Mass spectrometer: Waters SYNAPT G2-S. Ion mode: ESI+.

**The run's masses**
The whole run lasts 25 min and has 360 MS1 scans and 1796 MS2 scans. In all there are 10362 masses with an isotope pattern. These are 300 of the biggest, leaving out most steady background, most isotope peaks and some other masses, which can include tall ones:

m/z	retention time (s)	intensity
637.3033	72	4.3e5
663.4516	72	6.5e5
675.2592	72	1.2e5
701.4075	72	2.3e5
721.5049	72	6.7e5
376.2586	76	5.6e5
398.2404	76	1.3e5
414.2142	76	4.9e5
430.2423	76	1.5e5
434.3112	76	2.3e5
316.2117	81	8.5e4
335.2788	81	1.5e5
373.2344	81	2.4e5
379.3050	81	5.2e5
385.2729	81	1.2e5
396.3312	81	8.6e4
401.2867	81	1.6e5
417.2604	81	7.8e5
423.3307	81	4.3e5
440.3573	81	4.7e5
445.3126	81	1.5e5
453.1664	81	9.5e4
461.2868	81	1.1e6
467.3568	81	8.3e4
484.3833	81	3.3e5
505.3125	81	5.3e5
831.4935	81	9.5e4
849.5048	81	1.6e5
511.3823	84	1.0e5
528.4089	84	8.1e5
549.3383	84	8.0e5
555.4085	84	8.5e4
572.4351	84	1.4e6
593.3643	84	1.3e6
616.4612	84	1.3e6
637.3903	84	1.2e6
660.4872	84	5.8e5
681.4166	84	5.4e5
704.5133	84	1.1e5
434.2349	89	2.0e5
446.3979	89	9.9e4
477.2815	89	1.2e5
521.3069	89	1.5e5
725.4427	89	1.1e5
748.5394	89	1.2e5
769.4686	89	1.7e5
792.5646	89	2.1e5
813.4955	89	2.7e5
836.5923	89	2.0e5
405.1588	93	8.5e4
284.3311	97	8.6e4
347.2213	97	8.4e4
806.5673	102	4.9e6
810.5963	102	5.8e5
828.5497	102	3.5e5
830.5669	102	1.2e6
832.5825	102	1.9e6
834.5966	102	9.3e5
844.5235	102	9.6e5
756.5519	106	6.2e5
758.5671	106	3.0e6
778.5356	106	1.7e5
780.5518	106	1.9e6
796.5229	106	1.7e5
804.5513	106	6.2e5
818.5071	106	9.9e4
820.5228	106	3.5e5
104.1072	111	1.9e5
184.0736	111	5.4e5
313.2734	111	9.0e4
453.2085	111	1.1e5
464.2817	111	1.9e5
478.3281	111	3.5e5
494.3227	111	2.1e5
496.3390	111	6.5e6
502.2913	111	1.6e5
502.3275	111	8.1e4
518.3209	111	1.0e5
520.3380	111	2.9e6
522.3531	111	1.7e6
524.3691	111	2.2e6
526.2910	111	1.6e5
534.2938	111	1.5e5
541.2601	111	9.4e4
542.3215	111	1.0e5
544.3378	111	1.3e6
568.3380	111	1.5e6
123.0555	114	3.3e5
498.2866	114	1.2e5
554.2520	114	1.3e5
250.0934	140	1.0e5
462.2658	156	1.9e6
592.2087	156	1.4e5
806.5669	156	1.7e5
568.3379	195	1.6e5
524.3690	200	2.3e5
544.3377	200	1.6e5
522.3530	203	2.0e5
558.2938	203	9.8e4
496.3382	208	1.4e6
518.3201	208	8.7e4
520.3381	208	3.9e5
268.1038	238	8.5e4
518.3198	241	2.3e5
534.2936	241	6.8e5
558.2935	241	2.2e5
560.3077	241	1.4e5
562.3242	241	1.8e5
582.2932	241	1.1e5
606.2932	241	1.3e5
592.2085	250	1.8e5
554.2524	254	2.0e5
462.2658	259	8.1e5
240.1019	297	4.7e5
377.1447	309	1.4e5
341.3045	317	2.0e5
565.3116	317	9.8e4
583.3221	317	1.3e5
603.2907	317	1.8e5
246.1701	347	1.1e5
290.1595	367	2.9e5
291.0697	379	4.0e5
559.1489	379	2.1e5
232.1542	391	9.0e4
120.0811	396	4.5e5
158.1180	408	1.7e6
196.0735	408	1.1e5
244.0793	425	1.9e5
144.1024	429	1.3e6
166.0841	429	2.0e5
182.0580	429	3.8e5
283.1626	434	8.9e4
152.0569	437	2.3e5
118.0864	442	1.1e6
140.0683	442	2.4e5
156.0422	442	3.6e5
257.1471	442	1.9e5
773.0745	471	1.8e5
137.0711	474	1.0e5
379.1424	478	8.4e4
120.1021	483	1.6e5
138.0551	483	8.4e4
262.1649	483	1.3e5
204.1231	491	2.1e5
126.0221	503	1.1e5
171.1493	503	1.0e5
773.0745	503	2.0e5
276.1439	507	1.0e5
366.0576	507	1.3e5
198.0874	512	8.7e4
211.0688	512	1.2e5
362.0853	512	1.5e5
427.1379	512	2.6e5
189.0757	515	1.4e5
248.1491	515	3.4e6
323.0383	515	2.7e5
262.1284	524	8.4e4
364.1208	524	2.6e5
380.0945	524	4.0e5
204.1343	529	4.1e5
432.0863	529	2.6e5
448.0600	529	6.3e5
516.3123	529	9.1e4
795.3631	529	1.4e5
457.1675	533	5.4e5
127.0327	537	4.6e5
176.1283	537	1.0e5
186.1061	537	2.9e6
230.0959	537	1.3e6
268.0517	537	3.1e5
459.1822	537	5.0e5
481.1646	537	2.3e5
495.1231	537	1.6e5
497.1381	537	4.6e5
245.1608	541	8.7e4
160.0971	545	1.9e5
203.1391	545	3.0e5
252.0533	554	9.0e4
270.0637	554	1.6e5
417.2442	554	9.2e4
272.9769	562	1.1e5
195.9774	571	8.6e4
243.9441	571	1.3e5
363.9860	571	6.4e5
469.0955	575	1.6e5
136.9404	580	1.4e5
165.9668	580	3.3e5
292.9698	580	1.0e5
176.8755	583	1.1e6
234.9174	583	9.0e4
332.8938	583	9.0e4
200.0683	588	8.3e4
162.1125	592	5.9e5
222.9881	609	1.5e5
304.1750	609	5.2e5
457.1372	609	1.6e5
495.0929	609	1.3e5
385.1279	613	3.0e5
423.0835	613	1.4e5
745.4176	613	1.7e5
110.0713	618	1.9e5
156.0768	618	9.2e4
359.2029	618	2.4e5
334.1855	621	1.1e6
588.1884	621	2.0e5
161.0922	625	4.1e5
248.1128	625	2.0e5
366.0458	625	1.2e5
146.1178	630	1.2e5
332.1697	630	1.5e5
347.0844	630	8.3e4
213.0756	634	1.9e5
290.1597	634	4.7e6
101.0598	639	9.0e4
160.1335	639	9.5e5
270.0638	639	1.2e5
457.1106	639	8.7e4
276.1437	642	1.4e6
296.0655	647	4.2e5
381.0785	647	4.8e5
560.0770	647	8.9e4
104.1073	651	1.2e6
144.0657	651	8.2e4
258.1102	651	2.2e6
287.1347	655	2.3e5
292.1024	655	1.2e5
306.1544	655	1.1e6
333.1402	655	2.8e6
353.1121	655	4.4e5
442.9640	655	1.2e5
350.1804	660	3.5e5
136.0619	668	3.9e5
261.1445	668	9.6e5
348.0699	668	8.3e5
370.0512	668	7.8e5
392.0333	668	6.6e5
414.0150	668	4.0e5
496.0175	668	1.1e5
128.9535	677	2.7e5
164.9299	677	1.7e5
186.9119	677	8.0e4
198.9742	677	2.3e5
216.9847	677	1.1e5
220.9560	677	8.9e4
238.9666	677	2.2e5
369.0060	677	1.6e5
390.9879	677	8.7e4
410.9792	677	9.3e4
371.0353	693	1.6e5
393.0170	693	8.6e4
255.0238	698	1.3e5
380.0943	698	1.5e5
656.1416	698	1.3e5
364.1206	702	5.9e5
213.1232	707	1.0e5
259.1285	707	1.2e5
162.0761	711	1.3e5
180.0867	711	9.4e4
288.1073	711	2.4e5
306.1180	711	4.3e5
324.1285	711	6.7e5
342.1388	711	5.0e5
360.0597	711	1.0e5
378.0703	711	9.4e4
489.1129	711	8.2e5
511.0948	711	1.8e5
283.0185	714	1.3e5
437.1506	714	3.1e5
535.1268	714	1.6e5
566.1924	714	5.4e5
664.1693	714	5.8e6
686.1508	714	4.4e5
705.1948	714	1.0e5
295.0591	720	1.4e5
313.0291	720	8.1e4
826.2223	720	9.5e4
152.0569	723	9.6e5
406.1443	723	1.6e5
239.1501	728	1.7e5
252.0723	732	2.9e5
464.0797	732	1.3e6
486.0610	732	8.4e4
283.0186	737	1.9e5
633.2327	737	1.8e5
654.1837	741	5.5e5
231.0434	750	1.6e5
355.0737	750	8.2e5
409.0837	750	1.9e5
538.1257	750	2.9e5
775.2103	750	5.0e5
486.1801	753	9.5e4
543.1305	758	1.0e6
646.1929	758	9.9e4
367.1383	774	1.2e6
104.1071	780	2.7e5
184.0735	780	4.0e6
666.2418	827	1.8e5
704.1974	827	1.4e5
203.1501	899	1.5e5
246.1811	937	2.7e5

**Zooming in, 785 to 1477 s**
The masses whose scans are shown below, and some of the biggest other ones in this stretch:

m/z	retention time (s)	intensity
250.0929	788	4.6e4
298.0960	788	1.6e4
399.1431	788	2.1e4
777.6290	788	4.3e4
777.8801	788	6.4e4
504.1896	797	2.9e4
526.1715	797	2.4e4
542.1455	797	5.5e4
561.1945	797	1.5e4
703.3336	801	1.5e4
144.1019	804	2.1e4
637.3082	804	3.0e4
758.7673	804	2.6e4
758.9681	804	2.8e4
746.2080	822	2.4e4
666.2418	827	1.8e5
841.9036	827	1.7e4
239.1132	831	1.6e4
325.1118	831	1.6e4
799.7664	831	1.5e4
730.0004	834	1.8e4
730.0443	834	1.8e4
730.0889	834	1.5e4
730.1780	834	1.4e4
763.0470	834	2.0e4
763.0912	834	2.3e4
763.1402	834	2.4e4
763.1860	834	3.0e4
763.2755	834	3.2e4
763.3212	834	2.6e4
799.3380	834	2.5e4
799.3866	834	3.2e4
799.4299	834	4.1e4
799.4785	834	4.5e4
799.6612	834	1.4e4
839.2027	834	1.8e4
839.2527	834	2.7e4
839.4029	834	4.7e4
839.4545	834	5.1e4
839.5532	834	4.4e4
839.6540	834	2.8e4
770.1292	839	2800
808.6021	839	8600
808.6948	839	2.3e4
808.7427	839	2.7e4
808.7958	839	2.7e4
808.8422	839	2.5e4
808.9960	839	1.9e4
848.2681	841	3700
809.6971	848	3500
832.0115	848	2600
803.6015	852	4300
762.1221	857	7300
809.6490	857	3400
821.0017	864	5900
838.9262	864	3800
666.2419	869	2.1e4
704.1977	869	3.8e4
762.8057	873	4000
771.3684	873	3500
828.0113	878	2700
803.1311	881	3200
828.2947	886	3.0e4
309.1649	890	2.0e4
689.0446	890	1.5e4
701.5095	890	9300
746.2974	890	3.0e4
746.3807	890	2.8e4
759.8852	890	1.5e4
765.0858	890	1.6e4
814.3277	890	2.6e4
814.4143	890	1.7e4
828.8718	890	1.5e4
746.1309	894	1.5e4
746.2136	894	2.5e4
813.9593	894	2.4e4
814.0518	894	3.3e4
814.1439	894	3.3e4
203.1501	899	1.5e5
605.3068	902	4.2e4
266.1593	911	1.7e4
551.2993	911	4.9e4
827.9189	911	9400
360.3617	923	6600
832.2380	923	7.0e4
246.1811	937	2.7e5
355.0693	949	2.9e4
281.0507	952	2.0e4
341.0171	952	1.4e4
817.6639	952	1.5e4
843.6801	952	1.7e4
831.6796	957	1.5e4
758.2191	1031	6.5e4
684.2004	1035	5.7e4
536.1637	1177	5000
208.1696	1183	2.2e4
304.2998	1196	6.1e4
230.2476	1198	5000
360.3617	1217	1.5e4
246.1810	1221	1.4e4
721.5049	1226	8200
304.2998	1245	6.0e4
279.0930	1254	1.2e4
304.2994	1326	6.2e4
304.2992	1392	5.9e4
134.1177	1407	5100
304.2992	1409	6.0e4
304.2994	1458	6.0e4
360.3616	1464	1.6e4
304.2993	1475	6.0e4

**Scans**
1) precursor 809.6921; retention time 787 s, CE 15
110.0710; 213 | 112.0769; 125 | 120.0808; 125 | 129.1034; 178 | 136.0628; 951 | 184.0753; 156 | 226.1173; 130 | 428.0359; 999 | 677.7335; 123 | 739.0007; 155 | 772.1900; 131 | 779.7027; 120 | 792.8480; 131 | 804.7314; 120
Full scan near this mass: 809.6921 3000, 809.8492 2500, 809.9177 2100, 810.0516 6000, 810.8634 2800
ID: Low-mass fragments fit 129.1034 C6H13N2O+, 120.0808 C8H10N+, 112.0769 C6H10NO+. The spectrum may be mixed.

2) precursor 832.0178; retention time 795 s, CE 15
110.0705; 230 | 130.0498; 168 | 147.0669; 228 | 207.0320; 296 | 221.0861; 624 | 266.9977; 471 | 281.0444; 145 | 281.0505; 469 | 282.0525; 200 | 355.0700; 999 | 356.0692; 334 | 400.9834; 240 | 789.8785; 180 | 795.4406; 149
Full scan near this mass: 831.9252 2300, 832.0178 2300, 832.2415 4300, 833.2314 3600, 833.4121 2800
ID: Low-mass fragments fit 130.0498 C5H8NO3+. The spectrum may be mixed.

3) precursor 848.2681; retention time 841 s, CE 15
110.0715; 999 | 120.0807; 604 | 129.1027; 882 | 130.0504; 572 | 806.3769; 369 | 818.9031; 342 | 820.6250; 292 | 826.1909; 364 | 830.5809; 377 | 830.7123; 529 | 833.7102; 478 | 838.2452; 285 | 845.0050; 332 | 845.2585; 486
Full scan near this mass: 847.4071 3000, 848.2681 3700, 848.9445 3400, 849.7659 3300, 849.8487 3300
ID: Low-mass fragments fit 130.0504 C5H8NO3+, 120.0807 C8H10N+. Commonly read as 120.0807 (phenylalanine immonium), though other structures fit. The spectrum may be mixed.

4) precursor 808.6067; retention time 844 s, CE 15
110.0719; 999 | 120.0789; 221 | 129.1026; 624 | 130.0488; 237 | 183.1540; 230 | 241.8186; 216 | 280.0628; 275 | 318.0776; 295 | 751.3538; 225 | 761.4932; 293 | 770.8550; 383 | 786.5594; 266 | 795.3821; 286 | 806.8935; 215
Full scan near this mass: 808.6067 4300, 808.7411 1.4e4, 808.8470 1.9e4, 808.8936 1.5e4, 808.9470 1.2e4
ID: No confident match or formula. The spectrum may be mixed.

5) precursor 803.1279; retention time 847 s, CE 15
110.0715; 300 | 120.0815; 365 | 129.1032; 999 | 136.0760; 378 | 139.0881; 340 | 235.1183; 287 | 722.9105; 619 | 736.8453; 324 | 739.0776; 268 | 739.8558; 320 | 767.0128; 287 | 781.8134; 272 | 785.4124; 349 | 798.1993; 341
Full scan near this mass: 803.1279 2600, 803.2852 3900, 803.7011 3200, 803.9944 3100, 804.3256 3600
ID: Low-mass fragments fit 129.1032 C6H13N2O+, 120.0815 C8H10N+. Commonly read as 120.0815 (phenylalanine immonium), though other structures fit. The spectrum may be mixed.

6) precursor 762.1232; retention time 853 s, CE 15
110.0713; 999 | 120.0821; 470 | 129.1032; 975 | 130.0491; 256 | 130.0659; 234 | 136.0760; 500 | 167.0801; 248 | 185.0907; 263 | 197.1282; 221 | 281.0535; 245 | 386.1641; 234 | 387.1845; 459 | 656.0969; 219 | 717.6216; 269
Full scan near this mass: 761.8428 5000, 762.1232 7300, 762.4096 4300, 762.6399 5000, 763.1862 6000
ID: Low-mass fragments fit 130.0659 C9H8N+, 129.1032 C6H13N2O+, 120.0821 C8H10N+. Commonly read as 130.0659 (indole methylene), 120.0821 (phenylalanine immonium), though other structures fit. The spectrum may be mixed.

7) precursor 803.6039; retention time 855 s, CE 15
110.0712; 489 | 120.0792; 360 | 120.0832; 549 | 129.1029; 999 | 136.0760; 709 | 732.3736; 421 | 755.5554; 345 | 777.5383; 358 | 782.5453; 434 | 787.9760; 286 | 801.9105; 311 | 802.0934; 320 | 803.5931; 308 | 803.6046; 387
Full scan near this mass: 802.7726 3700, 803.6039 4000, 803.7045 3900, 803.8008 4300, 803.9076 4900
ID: Low-mass fragments fit 129.1029 C6H13N2O+. The spectrum may be mixed.

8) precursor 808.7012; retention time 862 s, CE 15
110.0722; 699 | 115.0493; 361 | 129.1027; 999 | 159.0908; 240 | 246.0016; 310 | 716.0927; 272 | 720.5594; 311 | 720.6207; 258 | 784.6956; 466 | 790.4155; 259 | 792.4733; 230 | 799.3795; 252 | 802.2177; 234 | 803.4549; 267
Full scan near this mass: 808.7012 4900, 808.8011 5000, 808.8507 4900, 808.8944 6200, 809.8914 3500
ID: Low-mass fragments fit 115.0493 C4H7N2O2+. The spectrum may be mixed.

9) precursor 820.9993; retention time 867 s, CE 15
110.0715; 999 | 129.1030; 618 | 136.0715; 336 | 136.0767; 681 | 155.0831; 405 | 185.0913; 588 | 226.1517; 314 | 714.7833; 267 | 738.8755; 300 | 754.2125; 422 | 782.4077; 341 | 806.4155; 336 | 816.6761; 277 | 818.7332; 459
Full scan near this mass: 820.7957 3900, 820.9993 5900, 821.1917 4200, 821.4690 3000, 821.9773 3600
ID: Low-mass fragments fit 136.0767 C8H10NO+, 129.1030 C6H13N2O+. Commonly read as 136.0767 (tyrosine immonium), though other structures fit. The spectrum may be mixed.

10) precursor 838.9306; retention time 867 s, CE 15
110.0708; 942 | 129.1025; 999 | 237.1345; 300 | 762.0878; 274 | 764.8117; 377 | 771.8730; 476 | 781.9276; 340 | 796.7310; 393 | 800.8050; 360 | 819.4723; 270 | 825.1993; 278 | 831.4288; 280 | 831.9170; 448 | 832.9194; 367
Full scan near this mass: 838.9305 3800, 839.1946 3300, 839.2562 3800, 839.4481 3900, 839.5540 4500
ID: No annotation. The spectrum may be mixed.

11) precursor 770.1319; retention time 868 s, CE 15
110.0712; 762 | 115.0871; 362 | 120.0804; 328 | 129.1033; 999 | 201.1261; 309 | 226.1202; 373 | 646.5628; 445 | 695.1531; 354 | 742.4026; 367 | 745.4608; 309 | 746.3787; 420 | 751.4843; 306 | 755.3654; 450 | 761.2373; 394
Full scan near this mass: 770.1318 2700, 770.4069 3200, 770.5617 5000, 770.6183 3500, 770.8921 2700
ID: Low-mass fragments fit 129.1033 C6H13N2O+, 120.0804 C8H10N+, 115.0871 C5H11N2O+. Commonly read as 120.0804 (phenylalanine immonium), though other structures fit. The spectrum may be mixed.

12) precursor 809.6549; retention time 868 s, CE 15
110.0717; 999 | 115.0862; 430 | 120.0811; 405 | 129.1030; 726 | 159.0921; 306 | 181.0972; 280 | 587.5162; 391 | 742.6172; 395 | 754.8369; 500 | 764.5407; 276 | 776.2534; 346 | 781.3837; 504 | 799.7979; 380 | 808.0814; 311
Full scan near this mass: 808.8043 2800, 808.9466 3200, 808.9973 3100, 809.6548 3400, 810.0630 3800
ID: Low-mass fragments fit 129.1030 C6H13N2O+, 120.0811 C8H10N+, 115.0862 C5H11N2O+. Commonly read as 120.0811 (phenylalanine immonium), though other structures fit. The spectrum may be mixed.

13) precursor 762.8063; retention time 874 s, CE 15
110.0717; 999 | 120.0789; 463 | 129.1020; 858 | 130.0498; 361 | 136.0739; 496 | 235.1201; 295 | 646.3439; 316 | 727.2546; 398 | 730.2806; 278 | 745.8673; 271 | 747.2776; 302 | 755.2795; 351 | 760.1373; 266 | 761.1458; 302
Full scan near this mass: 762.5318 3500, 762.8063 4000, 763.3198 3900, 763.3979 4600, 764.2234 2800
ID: Low-mass fragments fit 130.0498 C5H8NO3+. The spectrum may be mixed.

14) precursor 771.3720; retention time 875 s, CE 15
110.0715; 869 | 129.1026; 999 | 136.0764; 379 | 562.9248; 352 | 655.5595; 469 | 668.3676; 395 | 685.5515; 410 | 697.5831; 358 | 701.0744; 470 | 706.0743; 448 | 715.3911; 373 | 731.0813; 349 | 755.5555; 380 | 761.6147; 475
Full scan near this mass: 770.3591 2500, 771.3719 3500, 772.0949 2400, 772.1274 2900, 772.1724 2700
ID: Low-mass fragments fit 136.0764 C8H10NO+. Commonly read as 136.0764 (tyrosine immonium), though other structures fit. The spectrum may be mixed.

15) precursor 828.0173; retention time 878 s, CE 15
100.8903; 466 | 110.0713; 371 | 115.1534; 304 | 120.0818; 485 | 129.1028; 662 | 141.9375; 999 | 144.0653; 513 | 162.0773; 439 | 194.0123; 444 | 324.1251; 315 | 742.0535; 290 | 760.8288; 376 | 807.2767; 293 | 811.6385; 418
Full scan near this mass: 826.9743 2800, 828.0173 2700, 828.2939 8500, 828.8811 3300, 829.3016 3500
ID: Low-mass fragments fit 144.0653 C6H10NO3+, 120.0818 C8H10N+. Commonly read as 120.0818 (phenylalanine immonium), though other structures fit. The spectrum may be mixed.

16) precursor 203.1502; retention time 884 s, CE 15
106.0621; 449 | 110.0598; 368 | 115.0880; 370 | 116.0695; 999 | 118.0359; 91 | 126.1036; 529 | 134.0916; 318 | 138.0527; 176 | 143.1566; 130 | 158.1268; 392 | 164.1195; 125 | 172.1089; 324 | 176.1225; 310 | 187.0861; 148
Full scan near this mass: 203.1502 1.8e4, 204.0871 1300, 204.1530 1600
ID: The ion is C8H19N4O2+.
Assigned peaks:
  110.0598 C6H8NO+
  126.1036 C6H12N3+ loss of C2H7NO2
  134.0916 C4H12N3O2+ loss of C4H7N
  172.1089 C7H14N3O2+ loss of CH5N
Candidates for C8H18N4O2 [M+H]+, with the chance of each:
  Symmetric dimethylarginine, CN=C(NC)NCCCC(N)C(=O)O: 29%
  none of these: 71%

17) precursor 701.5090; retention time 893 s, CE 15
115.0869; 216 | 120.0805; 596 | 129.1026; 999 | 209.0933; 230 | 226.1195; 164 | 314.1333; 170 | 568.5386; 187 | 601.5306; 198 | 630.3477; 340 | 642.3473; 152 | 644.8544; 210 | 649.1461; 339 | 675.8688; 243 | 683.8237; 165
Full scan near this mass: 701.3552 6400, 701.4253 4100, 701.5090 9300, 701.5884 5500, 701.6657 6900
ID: Low-mass fragments fit 120.0805 C8H10N+, 115.0869 C5H11N2O+. Commonly read as 120.0805 (phenylalanine immonium), though other structures fit. The spectrum may be mixed.

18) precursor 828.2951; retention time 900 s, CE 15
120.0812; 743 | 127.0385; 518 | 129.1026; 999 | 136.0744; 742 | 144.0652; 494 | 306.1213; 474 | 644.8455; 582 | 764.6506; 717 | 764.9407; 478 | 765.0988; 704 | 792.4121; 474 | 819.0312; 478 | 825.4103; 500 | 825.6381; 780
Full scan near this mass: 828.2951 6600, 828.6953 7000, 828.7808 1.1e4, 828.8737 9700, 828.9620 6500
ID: Best ion formula, uncertain: C30H54NO25+. A better scan would help confirm this. Much of the strong signal is not assigned to this ion. The spectrum may be mixed.

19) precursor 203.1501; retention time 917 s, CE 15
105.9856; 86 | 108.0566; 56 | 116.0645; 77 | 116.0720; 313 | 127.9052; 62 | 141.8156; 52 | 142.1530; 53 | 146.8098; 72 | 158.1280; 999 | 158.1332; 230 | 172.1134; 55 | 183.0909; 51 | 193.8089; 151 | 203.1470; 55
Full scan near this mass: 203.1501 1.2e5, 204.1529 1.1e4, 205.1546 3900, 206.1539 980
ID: [M+H]+ of C8H18N4O2; best candidate, uncertain: Symmetric dimethylarginine, CN=C(NC)NCCCC(N)C(=O)O. The call may need more than this one scan.
Assigned peaks:
  108.0566 C5H6N3+
  158.1280 C7H16N3O+ loss of CH3NO
Candidates for C8H18N4O2 [M+H]+, with the chance of each:
  Symmetric dimethylarginine, CN=C(NC)NCCCC(N)C(=O)O: 56%
  none of these: 44%

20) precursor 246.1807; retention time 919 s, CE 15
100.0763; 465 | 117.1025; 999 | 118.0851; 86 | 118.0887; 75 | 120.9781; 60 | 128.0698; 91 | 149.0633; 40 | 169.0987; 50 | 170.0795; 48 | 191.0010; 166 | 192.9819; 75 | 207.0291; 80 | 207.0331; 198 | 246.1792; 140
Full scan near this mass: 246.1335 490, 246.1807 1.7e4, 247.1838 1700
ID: Best ion formula, uncertain: C11H24N3O3+.
Assigned peaks:
  100.0763 C5H10NO+
  117.1025 C5H13N2O+
  128.0698 C6H10NO2+
  246.1792 C11H24N3O3+ (precursor)

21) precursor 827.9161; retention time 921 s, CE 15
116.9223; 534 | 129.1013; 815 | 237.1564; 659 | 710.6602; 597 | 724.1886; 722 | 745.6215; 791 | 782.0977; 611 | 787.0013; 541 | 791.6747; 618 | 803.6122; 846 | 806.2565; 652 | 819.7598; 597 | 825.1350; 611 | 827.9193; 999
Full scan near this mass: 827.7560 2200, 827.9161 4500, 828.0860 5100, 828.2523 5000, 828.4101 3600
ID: Reads as multiply charged ion. Another ion of the same compound would help confirm this. The spectrum may be mixed.

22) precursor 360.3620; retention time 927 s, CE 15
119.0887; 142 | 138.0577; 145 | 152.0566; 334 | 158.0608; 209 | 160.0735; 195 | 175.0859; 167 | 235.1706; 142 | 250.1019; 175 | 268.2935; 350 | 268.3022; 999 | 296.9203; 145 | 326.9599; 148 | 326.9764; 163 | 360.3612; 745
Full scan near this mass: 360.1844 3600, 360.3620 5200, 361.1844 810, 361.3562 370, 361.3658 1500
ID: Best ion formula, uncertain: C25H46N+. Much of the strong signal is not assigned to this ion. The spectrum may be mixed.

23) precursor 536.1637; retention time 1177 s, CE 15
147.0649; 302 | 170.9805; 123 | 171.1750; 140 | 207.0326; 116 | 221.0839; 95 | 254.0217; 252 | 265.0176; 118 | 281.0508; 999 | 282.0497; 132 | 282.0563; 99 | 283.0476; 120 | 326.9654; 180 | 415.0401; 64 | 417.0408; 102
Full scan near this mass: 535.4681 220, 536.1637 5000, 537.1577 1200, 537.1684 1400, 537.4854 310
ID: Reads as siloxane background ion.

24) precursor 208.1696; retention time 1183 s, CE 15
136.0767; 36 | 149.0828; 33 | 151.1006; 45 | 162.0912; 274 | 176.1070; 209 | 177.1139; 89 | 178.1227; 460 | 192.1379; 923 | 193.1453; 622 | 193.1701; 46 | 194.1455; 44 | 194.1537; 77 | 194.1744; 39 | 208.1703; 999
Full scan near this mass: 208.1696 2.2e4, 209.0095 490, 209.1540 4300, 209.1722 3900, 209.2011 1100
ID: Best ion formula, uncertain: C13H22NO+.
Assigned peaks:
  178.1227 C11H16NO+ loss of C2H6
  192.1379 C12H18NO+ loss of CH4
  193.1453 C12H19NO+•
  194.1537 C12H20NO+ loss of CH2
  208.1703 C13H22NO+ (precursor)
Candidates for C13H21NO [M+H]+, with the chance of each:
  CC(C)(C)c1ccc(O)c(C(C)(C)C)n1 (in silico): 13%
  none of these: 87%

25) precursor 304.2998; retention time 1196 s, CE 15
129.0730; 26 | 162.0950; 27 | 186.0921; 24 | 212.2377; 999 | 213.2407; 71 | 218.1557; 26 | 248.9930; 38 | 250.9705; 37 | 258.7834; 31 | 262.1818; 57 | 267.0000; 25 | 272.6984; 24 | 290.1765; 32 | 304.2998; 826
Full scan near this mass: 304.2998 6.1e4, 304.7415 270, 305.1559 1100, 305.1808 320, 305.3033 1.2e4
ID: Tentatively Benzododecinium, CCCCCCCCCCCC[N+](C)(C)Cc1ccccc1 or a related isomer (C21H38N, [M]+).
Assigned peaks:
  212.2377 C14H30N+ loss of C7H8
  304.2998 C21H38N+ (precursor)
Candidates for C21H38N [M]+, with the chance of each:
  Benzododecinium, CCCCCCCCCCCC[N+](C)(C)Cc1ccccc1: 35%
  none of these: 65%

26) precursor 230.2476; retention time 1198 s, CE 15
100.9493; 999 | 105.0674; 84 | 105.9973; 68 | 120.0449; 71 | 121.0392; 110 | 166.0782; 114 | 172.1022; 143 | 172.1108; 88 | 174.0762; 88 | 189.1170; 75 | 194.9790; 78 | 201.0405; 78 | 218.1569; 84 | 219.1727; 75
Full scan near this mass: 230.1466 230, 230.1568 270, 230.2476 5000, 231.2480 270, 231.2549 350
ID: Best ion formula, uncertain: C14H32NO+. Much of the strong signal is not assigned to this ion.

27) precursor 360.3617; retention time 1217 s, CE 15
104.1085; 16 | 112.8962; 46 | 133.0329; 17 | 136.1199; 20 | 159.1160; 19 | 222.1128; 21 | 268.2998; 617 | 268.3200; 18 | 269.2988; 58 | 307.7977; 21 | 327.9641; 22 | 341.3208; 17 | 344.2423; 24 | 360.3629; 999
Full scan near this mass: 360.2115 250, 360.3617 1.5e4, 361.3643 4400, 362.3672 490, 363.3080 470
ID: Tentatively Cetalkonium, CCCCCCCCCCCCCCCC[N+](C)(C)Cc1ccccc1 or a related isomer (C25H46N, [M]+).
Assigned peaks:
  268.2998 C18H38N+ loss of C7H8
  360.3629 C25H46N+ (precursor)

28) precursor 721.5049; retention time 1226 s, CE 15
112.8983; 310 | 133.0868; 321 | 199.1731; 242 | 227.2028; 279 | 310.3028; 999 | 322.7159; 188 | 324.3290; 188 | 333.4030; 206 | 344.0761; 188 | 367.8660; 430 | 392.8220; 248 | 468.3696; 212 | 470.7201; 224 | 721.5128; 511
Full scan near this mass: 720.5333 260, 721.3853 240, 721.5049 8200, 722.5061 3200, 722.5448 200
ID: Low-mass fragments fit 133.0868 C6H13O3+. Commonly read as 133.0868 (polyethylene glycol unit), though other structures fit.

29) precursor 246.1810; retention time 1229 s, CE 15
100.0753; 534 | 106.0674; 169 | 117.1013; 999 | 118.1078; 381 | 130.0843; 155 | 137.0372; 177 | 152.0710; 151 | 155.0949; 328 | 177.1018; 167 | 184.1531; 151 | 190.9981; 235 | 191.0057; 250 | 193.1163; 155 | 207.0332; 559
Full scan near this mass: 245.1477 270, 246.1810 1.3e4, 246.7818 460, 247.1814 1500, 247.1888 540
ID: Low-mass fragments fit 117.1013 C5H13N2O+.

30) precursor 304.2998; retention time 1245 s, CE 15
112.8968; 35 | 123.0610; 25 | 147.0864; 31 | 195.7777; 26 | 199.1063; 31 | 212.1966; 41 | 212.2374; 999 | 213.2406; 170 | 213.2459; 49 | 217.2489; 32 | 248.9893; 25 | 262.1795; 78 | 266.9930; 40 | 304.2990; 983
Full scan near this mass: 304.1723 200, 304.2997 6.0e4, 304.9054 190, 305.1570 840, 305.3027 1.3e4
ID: Benzododecinium, CCCCCCCCCCCC[N+](C)(C)Cc1ccccc1 or a close isomer (C21H38N, [M]+). Class: Benzene and substituted derivatives.
Assigned peaks:
  212.2374 C14H30N+ loss of C7H8
  304.2990 C21H38N+ (precursor)

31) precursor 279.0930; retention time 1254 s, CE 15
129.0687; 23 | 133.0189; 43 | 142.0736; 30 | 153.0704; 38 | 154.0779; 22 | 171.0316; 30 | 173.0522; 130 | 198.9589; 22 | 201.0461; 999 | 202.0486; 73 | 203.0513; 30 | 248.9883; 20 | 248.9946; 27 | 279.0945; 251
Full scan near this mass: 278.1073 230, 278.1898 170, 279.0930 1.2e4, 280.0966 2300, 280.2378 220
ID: [M+H]+ of C18H15OP; best candidate, uncertain: Triphenylphosphine oxide, O=P(c1ccccc1)(c1ccccc1)c1ccccc1. A better scan would help confirm this.
Assigned peaks:
  201.0461 C12H10OP+ loss of C6H6
  279.0945 C18H16OP+ (precursor)
Candidates for C18H15OP [M+H]+, with the chance of each:
  Triphenylphosphine oxide, O=P(c1ccccc1)(c1ccccc1)c1ccccc1: 69%
  none of these: 31%

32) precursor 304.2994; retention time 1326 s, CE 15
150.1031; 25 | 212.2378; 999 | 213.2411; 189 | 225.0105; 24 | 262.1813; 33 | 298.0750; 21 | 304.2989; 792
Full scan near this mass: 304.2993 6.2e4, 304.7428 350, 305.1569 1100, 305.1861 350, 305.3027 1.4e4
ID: Benzododecinium, CCCCCCCCCCCC[N+](C)(C)Cc1ccccc1 or a close isomer (C21H38N, [M]+).
Assigned peaks:
  212.2378 C14H30N+ loss of C7H8
  304.2989 C21H38N+ (precursor)

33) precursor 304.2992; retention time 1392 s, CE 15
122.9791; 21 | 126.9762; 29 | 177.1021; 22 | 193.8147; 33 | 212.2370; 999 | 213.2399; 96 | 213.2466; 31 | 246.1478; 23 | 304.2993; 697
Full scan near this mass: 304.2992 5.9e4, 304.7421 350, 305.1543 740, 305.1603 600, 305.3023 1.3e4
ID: Benzododecinium, CCCCCCCCCCCC[N+](C)(C)Cc1ccccc1 or a close isomer (C21H38N, [M]+). Class: Benzene and substituted derivatives.
Assigned peaks:
  212.2370 C14H30N+ loss of C7H8
  304.2993 C21H38N+ (precursor)

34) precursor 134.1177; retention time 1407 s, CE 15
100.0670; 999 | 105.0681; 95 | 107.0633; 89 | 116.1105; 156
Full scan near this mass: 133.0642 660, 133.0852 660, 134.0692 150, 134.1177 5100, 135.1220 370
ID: Best ion formula, uncertain: C6H16NO2+. Much of the strong signal is not assigned to this ion.

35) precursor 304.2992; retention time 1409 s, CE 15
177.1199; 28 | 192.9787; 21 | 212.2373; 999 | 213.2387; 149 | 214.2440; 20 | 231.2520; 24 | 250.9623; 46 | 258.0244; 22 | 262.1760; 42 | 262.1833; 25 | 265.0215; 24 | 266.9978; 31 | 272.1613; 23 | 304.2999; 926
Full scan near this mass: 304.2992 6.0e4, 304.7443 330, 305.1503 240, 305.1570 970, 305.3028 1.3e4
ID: Benzododecinium, CCCCCCCCCCCC[N+](C)(C)Cc1ccccc1 or a close isomer (C21H38N, [M]+).
Assigned peaks:
  212.2373 C14H30N+ loss of C7H8
  304.2999 C21H38N+ (precursor)

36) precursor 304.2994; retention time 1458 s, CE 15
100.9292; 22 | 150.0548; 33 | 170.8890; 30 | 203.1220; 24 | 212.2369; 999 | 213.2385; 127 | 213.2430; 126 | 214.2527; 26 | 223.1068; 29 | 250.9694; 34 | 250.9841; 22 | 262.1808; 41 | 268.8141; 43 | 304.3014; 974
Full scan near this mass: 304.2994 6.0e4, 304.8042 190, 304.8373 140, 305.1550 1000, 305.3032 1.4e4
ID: Benzododecinium, CCCCCCCCCCCC[N+](C)(C)Cc1ccccc1 or a close isomer (C21H38N, [M]+). Class: Benzene and substituted derivatives.
Assigned peaks:
  212.2369 C14H30N+ loss of C7H8
  304.3014 C21H38N+ (precursor)

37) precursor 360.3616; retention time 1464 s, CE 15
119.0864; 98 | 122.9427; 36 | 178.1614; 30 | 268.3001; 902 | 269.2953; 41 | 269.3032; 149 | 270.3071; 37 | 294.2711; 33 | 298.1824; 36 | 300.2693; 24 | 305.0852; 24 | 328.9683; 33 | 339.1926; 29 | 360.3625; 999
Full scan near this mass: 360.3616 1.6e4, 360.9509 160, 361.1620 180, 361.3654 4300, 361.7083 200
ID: The ion is C25H46N+. Class: Benzene and substituted derivatives.
Assigned peaks:
  119.0864 C9H11+
  268.3001 C18H38N+ loss of C7H8
  360.3625 C25H46N+ (precursor)

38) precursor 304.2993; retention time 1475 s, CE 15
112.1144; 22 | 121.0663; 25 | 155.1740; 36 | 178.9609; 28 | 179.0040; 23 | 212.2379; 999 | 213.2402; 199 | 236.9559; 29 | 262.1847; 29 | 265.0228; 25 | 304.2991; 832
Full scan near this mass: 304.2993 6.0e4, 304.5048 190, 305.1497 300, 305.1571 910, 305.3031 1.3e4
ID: Benzododecinium, CCCCCCCCCCCC[N+](C)(C)Cc1ccccc1 or a close isomer (C21H38N, [M]+). Class: Benzene and substituted derivatives.
Assigned peaks:
  212.2379 C14H30N+ loss of C7H8
  304.2991 C21H38N+ (precursor)

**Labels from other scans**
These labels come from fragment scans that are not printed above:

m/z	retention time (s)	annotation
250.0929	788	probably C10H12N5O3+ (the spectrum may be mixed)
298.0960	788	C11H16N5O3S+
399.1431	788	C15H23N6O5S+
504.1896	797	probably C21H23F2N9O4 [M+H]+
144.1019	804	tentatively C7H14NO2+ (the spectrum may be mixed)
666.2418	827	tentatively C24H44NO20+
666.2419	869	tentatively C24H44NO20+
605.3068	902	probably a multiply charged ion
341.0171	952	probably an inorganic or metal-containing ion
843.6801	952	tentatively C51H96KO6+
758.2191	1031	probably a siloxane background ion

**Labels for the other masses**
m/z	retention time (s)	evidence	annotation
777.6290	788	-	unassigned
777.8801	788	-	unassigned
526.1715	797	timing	probably [M+Na]+ of the molecule that gives 504.1896 (C21H23F2N9O4)
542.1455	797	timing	probably [M+K]+ of the molecule that gives 504.1896 (C21H23F2N9O4)
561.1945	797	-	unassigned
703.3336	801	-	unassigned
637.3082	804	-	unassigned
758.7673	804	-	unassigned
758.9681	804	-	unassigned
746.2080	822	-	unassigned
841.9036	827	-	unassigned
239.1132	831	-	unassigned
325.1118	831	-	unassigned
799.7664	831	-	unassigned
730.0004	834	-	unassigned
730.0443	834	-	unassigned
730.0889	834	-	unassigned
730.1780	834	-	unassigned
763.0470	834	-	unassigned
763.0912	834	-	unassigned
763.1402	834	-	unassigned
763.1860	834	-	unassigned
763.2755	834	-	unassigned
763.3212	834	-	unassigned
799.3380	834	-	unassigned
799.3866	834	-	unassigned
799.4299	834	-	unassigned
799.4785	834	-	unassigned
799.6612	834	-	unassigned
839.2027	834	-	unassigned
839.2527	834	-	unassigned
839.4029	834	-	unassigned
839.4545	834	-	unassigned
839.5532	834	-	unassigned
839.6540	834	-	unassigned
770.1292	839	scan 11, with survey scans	probably an isotope peak of 769.6329
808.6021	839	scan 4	unassigned
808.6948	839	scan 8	unassigned
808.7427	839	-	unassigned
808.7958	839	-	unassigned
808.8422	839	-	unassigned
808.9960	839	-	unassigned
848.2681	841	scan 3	unassigned
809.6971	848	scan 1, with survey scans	probably an isotope peak of 808.6948
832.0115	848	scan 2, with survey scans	probably an isotope peak of 831.6735
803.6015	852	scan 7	unassigned
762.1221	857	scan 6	unassigned
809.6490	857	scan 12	unassigned
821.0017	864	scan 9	unassigned
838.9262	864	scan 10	unassigned
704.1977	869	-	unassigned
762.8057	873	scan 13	unassigned
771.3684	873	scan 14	unassigned
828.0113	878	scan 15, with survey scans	probably an isotope peak of 827.0190
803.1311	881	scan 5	unassigned
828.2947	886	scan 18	tentatively C30H54NO25+ (the spectrum may be mixed)
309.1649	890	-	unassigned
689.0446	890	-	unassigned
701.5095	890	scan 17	unassigned
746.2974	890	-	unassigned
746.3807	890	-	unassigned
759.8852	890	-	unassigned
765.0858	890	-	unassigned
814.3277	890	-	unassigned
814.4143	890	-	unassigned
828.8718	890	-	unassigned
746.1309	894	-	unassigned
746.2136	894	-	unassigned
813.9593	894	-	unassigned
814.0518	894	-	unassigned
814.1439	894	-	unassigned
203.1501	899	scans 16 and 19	tentatively Symmetric dimethylarginine, C8H18N4O2 [M+H]+
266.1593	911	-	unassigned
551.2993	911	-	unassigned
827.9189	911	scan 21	probably a multiply charged ion
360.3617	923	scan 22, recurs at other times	tentatively C25H46N+ (the spectrum may be mixed) (perhaps background, or a peak's tail)
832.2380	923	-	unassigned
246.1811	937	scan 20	tentatively C11H24N3O3+
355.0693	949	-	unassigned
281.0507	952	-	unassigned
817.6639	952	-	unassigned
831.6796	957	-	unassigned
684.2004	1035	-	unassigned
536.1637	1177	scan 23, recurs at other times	probably a siloxane background ion (perhaps background, or a peak's tail)
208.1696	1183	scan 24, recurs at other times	tentatively C13H22NO+ (perhaps background, or a peak's tail)
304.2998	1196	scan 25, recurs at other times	tentatively Benzododecinium or an isomer, C21H38N [M]+, usually a lab contaminant (perhaps background, or a peak's tail)
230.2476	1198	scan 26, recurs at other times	tentatively C14H32NO+ (the spectrum may be mixed) (perhaps background, or a peak's tail)
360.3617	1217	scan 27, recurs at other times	tentatively Cetalkonium or an isomer, C25H46N [M]+, usually a lab contaminant (perhaps background, or a peak's tail)
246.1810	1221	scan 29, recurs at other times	unassigned (perhaps background, or a peak's tail)
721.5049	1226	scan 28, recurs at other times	unassigned (perhaps background, or a peak's tail)
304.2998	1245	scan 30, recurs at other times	Benzododecinium or an isomer, C21H38N [M]+, usually a lab contaminant (perhaps background, or a peak's tail)
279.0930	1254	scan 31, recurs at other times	tentatively Triphenylphosphine oxide, C18H15OP [M+H]+, usually a lab contaminant (perhaps background, or a peak's tail)
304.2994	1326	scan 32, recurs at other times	Benzododecinium or an isomer, C21H38N [M]+, usually a lab contaminant (perhaps background, or a peak's tail)
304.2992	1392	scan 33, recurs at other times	Benzododecinium or an isomer, C21H38N [M]+, usually a lab contaminant (perhaps background, or a peak's tail)
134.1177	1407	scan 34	tentatively C6H16NO2+ (the spectrum may be mixed)
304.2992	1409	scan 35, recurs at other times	Benzododecinium or an isomer, C21H38N [M]+, usually a lab contaminant (perhaps background, or a peak's tail)
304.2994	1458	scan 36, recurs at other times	Benzododecinium or an isomer, C21H38N [M]+, usually a lab contaminant (perhaps background, or a peak's tail)
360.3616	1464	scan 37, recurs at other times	C25H46N+ (perhaps background, or a peak's tail)
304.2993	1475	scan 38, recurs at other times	Benzododecinium or an isomer, C21H38N [M]+, usually a lab contaminant (perhaps background, or a peak's tail)

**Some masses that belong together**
- At 797 s, 3 masses probably come from one molecule, C21H23F2N9O4: 504.1896 [M+H]+, 526.1715 [M+Na]+ and 542.1455 [M+K]+.